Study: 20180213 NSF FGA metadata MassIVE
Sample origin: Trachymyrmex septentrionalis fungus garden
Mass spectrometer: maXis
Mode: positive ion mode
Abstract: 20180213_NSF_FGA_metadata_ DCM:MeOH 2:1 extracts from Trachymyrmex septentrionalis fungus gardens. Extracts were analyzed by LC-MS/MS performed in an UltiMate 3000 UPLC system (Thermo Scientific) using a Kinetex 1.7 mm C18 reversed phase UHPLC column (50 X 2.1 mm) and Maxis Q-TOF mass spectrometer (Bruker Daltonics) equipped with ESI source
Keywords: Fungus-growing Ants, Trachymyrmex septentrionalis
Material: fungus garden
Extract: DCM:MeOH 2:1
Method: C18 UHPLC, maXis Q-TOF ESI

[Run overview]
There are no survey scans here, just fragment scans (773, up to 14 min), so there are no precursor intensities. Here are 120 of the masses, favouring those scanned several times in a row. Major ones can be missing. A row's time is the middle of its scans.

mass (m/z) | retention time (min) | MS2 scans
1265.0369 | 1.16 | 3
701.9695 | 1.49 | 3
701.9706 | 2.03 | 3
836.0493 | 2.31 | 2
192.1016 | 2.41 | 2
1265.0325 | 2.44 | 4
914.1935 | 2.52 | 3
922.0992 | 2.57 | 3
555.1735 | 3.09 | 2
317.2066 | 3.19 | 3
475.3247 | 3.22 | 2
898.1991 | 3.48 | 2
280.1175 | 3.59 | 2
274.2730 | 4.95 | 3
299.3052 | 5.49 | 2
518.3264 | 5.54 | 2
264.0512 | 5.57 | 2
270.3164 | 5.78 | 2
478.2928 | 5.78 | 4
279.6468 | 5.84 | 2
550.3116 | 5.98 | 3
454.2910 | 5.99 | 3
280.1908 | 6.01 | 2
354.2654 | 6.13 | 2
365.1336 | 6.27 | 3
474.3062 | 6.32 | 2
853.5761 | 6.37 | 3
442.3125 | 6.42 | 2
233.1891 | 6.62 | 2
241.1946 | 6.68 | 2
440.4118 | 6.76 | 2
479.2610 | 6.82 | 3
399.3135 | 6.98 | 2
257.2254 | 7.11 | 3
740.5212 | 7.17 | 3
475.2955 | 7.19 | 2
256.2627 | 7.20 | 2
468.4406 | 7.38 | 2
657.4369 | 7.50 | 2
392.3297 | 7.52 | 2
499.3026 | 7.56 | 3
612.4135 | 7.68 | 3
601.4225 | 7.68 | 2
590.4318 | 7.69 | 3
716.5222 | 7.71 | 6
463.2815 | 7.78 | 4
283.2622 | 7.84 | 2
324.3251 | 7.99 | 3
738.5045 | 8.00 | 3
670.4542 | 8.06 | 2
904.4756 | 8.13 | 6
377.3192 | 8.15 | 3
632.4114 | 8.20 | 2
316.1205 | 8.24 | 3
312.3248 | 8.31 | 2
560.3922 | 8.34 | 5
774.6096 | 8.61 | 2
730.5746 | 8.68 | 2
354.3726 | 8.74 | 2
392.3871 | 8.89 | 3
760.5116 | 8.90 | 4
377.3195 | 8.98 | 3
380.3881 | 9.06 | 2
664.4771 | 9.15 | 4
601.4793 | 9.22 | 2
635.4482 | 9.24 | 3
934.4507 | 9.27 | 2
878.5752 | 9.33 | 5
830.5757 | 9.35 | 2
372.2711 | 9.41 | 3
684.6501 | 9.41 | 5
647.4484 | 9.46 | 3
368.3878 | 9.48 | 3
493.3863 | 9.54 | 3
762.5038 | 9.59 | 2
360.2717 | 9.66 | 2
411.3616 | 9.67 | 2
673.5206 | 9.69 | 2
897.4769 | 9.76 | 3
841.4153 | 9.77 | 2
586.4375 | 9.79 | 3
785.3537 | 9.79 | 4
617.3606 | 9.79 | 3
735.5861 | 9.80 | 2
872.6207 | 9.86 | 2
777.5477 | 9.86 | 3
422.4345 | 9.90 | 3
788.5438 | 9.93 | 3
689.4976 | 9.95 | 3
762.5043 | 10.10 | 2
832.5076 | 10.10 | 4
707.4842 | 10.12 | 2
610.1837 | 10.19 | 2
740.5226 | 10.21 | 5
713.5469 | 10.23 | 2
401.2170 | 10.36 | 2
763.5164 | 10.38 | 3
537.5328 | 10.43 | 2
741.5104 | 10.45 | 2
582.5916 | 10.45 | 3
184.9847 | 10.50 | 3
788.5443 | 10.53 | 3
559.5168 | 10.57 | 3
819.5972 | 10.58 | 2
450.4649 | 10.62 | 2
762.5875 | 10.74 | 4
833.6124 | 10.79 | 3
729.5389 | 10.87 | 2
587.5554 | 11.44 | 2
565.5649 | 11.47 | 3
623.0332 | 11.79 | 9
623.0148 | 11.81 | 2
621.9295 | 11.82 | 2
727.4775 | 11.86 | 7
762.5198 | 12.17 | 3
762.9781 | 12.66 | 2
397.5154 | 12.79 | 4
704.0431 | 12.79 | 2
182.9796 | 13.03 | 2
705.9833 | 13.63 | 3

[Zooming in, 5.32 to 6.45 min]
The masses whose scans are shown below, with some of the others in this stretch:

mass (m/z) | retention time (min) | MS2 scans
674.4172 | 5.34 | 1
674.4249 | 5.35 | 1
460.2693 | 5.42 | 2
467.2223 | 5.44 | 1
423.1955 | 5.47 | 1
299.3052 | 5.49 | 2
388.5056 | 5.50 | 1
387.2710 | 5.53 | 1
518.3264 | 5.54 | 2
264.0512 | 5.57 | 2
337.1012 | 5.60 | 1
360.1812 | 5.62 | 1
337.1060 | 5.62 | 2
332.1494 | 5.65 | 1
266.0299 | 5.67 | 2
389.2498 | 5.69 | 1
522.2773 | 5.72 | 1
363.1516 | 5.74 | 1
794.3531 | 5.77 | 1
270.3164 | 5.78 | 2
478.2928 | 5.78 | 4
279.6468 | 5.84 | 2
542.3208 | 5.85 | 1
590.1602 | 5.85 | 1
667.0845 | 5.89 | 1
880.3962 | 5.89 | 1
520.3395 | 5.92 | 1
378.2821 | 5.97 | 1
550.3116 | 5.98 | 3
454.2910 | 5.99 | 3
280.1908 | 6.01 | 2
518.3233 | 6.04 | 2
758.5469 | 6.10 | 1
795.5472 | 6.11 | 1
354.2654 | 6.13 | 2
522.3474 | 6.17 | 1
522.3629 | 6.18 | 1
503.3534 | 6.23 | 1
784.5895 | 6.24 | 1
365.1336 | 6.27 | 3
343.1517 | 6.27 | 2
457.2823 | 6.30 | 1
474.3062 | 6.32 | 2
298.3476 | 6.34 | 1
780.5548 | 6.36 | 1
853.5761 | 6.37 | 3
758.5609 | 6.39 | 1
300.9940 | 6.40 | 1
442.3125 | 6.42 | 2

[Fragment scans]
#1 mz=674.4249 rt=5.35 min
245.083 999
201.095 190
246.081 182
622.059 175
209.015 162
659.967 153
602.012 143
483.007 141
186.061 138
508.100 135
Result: Tentative formulas, best first: C38H60NO9+ 0.12.

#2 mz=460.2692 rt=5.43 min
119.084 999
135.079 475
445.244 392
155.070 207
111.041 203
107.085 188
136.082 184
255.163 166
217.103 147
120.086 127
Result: Best ion formula, uncertain: C26H38NO6+.

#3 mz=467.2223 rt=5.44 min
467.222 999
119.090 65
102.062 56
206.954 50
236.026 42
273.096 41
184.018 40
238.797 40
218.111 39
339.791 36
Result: Best ion formula, uncertain: C22H36NaO9+. Another ion of the same compound would help confirm this.

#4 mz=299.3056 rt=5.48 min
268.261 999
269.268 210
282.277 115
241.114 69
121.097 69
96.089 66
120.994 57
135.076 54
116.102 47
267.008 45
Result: Likely N-(4-aminobutyl)tetradecanamide, CCCCCCCCCCCCCC(=O)NCCCCN or a close isomer (C18H38N2O, [M+H]+). A better scan would help confirm this. Confidence 0.73.
Assigned peaks: m/z 268.261 C17H34NO+ (CH5N lost) | m/z 282.277 C18H36NO+ (NH3 lost)

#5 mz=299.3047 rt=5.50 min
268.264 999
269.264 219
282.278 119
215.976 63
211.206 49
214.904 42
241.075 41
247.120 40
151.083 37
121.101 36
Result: Likely formula C18H38N2O ([M+H]+, ion C18H39N2O+). A better scan would help confirm this. Confidence 0.80.
Assigned peaks: m/z 211.206 C14H27O+ (C4H12N2 lost) | m/z 268.264 C17H34NO+ (CH5N lost) | m/z 282.278 C18H36NO+ (NH3 lost)

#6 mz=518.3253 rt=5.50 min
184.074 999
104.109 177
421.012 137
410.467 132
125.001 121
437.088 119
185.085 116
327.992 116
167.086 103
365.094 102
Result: Likely formula C26H48NO7P ([M+H]+, ion C26H49NO7P+). Confidence 0.77. Likely class: Glycerophospholipids.
Assigned peaks: m/z 125.001 C2H6O4P+ | m/z 167.086 C13H11+

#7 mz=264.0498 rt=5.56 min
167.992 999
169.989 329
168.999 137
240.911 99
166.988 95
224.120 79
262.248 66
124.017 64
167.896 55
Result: Tentatively 2-(1,3-benzothiazol-2-ylsulfanyl)cyclohexan-1-one, O=C1CCCCC1Sc1nc2ccccc2s1 (C13H13NOS2, [M+H]+). A better scan would help confirm this. Confidence 0.52.
Assigned peaks: m/z 167.992 C7H6NS2+ (C6H8O lost)
Possible structures for C13H13NOS2 [M+H]+ (probability): 0.52 2-(1,3-benzothiazol-2-ylsulfanyl)cyclohexan-1-one, O=C1CCCCC1Sc1nc2ccccc2s1 | 0.48 something else

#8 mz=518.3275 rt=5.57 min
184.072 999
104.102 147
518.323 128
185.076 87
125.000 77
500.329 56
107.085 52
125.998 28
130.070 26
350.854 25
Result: Tentatively the lipid LPC 18:3 (C26H48NO7P, [M+H]+). A better scan would help confirm this. Confidence 0.52.
Assigned peaks: m/z 107.085 C8H11+ | m/z 125.000 C2H6O4P+ | m/z 184.072 C5H15NO4P+ | m/z 518.323 precursor

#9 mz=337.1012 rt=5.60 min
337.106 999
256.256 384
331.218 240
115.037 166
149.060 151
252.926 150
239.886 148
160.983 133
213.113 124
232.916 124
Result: Best ion formula, uncertain: C18H18NaO5+. Another ion of the same compound would help confirm this.

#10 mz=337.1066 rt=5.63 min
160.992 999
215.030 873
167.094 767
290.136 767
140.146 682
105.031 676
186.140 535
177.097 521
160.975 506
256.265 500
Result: Best ion formula, uncertain: C18H18NaO5+. Another ion of the same compound would help confirm this.

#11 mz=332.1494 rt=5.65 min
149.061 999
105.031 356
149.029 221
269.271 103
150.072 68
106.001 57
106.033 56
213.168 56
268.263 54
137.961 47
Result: Composition C18H22NO5+; not identified further. A better scan would help confirm this. Much of the strong signal is not assigned to this ion.

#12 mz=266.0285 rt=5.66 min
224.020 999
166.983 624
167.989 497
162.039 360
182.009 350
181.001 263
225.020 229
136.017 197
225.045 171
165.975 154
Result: Likely 3-(1,3-Benzothiazol-2-ylthio)pentane-2,4-dione, CC(=O)C(Sc1nc2ccccc2s1)C(C)=O (C12H11NO2S2, [M+H]+). Confidence 0.72.
Assigned peaks: m/z 182.009 C8H8NS2+ (C4H4O2 lost) | m/z 224.020 C10H10NOS2+ (C2H2O lost)
Possible structures for C12H11NO2S2 [M+H]+ (probability): 0.72 3-(1,3-Benzothiazol-2-ylthio)pentane-2,4-dione, CC(=O)C(Sc1nc2ccccc2s1)C(C)=O | 0.28 something else

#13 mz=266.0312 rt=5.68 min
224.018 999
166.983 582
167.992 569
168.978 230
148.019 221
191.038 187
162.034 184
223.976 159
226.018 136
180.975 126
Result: Best ion formula, uncertain: C12H12NO2S2+. This spectrum alone may not be enough to confirm it.

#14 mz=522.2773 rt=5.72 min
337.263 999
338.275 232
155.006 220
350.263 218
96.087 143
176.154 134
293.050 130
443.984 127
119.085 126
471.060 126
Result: Best ion formula, uncertain: C24H45NO9P+. A better scan would help confirm this. Confidence 0.81.
Assigned peaks: m/z 119.085 C9H11+

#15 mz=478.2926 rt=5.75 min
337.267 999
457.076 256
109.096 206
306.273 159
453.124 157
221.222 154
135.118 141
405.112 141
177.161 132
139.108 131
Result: Composition C23H45NO7P+; not identified further. Much of the strong signal is not assigned to this ion.

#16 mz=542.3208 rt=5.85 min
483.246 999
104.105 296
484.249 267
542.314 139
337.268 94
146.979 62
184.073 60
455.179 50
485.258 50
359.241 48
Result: Likely formula C26H50NO7P ([M+Na]+, ion C26H50NNaO7P+). Confidence 0.94.
Assigned peaks: m/z 104.105 C5H14NO+ | m/z 483.246 C23H41NaO7P+ (C3H9N lost)

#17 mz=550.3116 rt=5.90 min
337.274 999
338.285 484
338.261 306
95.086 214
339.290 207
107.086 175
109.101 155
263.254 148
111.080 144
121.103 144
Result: Small ions: 107.086 C8H11+, 95.086 C7H11+.

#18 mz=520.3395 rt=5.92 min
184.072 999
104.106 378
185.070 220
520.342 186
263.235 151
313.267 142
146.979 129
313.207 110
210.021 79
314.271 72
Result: Elutes with scan 16, and the two masses fit one molecule, C26H50NO7P, as [M+Na]+ there and [M+H]+ here. Probably LPC 18:2, C26H50NO7P, as [M+H]+. Confidence 0.82.
Assigned peaks: m/z 104.106 C5H14NO+ | m/z 184.072 C5H15NO4P+ | m/z 263.235 C18H31O+ | m/z 314.271 C18H36NO3+ | m/z 520.342 precursor

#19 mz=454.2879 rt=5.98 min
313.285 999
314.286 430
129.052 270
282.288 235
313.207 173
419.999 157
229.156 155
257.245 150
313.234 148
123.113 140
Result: Best ion formula, uncertain: C21H45NO7P+. A better scan would help confirm this.

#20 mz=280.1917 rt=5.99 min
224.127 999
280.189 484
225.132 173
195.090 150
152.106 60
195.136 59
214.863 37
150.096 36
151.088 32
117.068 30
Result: Likely formula C16H25NO3 ([M+H]+, ion C16H26NO3+). A better scan would help confirm this. Confidence 0.80.
Assigned peaks: m/z 152.106 C9H14NO+ | m/z 195.136 C12H19O2+ (C4H7NO lost) | m/z 224.127 C12H18NO3+ (C4H8 lost) | m/z 280.189 precursor
Possible structures for C16H25NO3 [M+H]+ (probability): 0.13 Axomadol, COc1cccc(C2(O)CC(O)CCC2CN(C)C)c1 | 0.87 something else

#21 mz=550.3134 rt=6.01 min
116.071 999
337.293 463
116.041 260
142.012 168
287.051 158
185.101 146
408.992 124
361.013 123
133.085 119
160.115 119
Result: Small ions: 142.012 C5H4NO4+, 116.071 C5H10NO2+.

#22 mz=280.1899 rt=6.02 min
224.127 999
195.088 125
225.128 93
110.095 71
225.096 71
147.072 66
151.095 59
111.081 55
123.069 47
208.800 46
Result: Neutral losses: C4H8 to 224.127. Tentative formulas, best first: C16H26NO3+ 0.44.

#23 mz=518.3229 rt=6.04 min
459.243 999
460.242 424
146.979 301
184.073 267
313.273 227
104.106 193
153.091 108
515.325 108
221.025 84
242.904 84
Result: Best ion formula, uncertain: C24H50NNaO7P+. A better scan would help confirm this.

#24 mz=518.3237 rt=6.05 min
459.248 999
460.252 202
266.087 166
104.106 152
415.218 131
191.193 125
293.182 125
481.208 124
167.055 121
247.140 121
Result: Tentatively the lipid LPC 16:0 (C24H50NO7P, [M+Na]+). Confidence 0.65.
Assigned peaks: m/z 104.106 C5H14NO+ | m/z 415.218 C19H37NaO6P+ | m/z 459.248 C21H41NaO7P+ (C3H9N lost)

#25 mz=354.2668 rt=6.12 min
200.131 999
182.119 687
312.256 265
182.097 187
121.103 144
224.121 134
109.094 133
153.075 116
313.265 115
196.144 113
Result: Neutral losses: C2H2O to 312.256.

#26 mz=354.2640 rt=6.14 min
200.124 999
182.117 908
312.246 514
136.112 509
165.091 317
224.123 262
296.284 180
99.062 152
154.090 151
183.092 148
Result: Likely formula C20H35NO4 ([M+H]+, ion C20H36NO4+). Much of the strong signal is not assigned to this ion.

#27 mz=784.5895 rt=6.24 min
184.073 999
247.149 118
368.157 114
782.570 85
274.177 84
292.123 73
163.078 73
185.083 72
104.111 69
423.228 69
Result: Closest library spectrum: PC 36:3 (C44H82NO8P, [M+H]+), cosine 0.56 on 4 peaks; too weak to name it.

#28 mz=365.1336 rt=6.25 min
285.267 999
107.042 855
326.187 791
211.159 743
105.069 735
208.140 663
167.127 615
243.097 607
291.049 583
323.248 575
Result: Composition C20H22NaO5+; not identified further. Another ion of the same compound would help confirm this.

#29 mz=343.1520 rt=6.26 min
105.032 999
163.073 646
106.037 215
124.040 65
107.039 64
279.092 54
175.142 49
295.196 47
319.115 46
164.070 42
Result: Tentatively Di(propylene glycol) dibenzoate, CC(COCC(C)OC(=O)c1ccccc1)OC(=O)c1ccccc1 (C20H22O5, [M+H]+). Confidence 0.51.
Assigned peaks: m/z 105.032 C7H5O+
Possible structures for C20H22O5 [M+H]+ (probability): 0.51 Di(propylene glycol) dibenzoate, CC(COCC(C)OC(=O)c1ccccc1)OC(=O)c1ccccc1 | 0.05 2-(2-benzoyloxypropoxy)propyl benzoate, CC(COC(=O)c1ccccc1)OCC(C)OC(=O)c1ccccc1 | 0.05 3-(2-benzoyloxypropoxy)propyl benzoate, CC(COCCCOC(=O)c1ccccc1)OC(=O)c1ccccc1 | 0.05 3-(3-benzoyloxypropoxy)propyl benzoate, O=C(OCCCOCCCOC(=O)c1ccccc1)c1ccccc1 | 0.34 something else

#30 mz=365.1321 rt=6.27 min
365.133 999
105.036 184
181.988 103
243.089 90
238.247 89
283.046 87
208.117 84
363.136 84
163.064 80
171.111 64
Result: Comes out with scan 29, and the two masses fit one molecule, C20H22O5, as [M+H]+ there and [M+Na]+ here. The ion is then C20H22NaO5+.

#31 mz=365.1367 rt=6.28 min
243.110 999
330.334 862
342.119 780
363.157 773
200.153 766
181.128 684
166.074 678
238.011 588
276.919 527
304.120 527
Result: Appears at about the same time as scan 29, and together they fit one molecule, C20H22O5, as [M+H]+ there and [M+Na]+ here. So this ion is probably C20H22NaO5+.

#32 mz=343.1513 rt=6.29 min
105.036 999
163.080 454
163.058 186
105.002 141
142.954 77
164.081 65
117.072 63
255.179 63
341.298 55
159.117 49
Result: Composition C20H23O5+; not identified further. A better scan would help confirm this. Much of the strong signal is not assigned to this ion.

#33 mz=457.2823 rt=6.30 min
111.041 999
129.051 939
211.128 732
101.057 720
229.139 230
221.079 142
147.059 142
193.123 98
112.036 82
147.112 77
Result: Best ion formula, uncertain: C24H41O8+. Another ion of the same compound would help confirm this. Much of the strong signal is not assigned to this ion.

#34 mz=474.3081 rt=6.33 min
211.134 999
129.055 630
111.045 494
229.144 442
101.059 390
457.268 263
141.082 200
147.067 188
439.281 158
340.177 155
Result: Composition C24H44NO8+; not identified further. A better scan would help confirm this. Confidence 0.94.
Assigned peaks: m/z 101.059 C5H9O2+ | m/z 111.045 C6H7O2+ | m/z 129.055 C6H9O3+ | m/z 229.144 C12H21O4+

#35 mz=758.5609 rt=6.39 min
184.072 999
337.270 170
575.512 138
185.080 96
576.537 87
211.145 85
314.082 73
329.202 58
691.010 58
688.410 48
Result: Probably PC 34:2, C42H80NO8P, as [M+H]+. A better scan would help confirm this. Confidence 0.87.
Assigned peaks: m/z 184.072 C5H15NO4P+ | m/z 185.080 C9H13O4+ | m/z 211.145 C9H24O3P+ | m/z 575.512 C34H72O4P+ | m/z 576.537 C37H70NO3+

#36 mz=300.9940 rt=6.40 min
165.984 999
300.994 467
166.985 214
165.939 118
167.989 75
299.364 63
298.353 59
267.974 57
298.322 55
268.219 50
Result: Best ion formula, uncertain: C14H9N2S3+. A better scan would help confirm this. Much of the strong signal is not assigned to this ion.

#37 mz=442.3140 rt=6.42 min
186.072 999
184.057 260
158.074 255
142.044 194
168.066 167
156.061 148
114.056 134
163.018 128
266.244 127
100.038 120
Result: Best ion formula, uncertain: C24H44NO6+. A better scan would help confirm this. Much of the strong signal is not assigned to this ion.

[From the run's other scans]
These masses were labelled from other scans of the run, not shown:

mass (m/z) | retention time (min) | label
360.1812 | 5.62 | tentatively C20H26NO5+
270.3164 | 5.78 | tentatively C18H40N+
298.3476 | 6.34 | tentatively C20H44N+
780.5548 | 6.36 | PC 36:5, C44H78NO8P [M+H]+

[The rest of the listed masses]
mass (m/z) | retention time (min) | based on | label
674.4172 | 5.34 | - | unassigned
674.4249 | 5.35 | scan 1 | unassigned
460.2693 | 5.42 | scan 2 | tentatively C26H38NO6+
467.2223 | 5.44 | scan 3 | tentatively C22H36NaO9+
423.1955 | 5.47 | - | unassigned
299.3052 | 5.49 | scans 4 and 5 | likely N-(4-aminobutyl)tetradecanamide or an isomer, C18H38N2O [M+H]+
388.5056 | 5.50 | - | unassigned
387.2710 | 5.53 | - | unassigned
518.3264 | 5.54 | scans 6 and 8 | tentatively LPC 18:3, C26H48NO7P [M+H]+
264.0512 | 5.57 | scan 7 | tentatively 2-(1,3-benzothiazol-2-ylsulfanyl)cyclohexan-1-one, C13H13NOS2 [M+H]+, usually a lab contaminant
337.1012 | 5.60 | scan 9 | tentatively C18H18NaO5+
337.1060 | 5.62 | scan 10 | tentatively C18H18NaO5+
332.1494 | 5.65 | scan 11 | probably C18H22NO5+ (the spectrum may be mixed)
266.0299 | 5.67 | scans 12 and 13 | likely 3-(1,3-Benzothiazol-2-ylthio)pentane-2,4-dione, C12H11NO2S2 [M+H]+, usually a lab contaminant
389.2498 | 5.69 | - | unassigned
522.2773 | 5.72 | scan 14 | tentatively C24H45NO9P+
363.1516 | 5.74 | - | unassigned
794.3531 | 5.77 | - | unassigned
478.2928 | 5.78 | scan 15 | probably C23H45NO7P+ (the spectrum may be mixed)
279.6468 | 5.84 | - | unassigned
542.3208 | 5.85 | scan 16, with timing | probably [M+Na]+ of the molecule that gives 520.3395 (likely LPC 18:2)
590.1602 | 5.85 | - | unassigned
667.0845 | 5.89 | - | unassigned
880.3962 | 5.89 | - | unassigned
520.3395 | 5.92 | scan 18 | likely LPC 18:2, C26H50NO7P [M+H]+
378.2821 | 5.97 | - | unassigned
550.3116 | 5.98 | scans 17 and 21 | unassigned
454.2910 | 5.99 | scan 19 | tentatively C21H45NO7P+
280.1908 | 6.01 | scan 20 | probably C16H25NO3 [M+H]+
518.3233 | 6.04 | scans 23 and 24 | tentatively LPC 16:0, C24H50NO7P [M+Na]+
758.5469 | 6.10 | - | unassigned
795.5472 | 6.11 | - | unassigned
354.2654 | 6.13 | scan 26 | probably C20H35NO4 [M+H]+ (the spectrum may be mixed)
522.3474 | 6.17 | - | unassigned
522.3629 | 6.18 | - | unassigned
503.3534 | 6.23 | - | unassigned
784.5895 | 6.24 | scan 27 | unassigned
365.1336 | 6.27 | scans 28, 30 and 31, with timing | probably [M+Na]+ of the molecule that gives 343.1517 (tentatively Di(propylene glycol) dibenzoate), usually a lab contaminant
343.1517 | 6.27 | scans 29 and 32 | tentatively Di(propylene glycol) dibenzoate, C20H22O5 [M+H]+, usually a lab contaminant
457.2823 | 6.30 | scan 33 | tentatively C24H41O8+ (the spectrum may be mixed)
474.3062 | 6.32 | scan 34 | probably C24H44NO8+
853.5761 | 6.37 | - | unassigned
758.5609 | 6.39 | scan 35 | likely PC 34:2, C42H80NO8P [M+H]+
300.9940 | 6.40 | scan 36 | tentatively C14H9N2S3+ (the spectrum may be mixed)
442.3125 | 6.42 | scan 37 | tentatively C24H44NO6+ (the spectrum may be mixed)

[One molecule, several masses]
- At 5.92 min, 2 masses probably come from one molecule, likely LPC 18:2 (C26H50NO7P): 520.3395 [M+H]+ and 542.3208 [M+Na]+.
- At 6.27 min, 2 masses probably come from one molecule, tentatively Di(propylene glycol) dibenzoate (C20H22O5), usually a lab contaminant: 343.1517 [M+H]+ and 365.1336 [M+Na]+.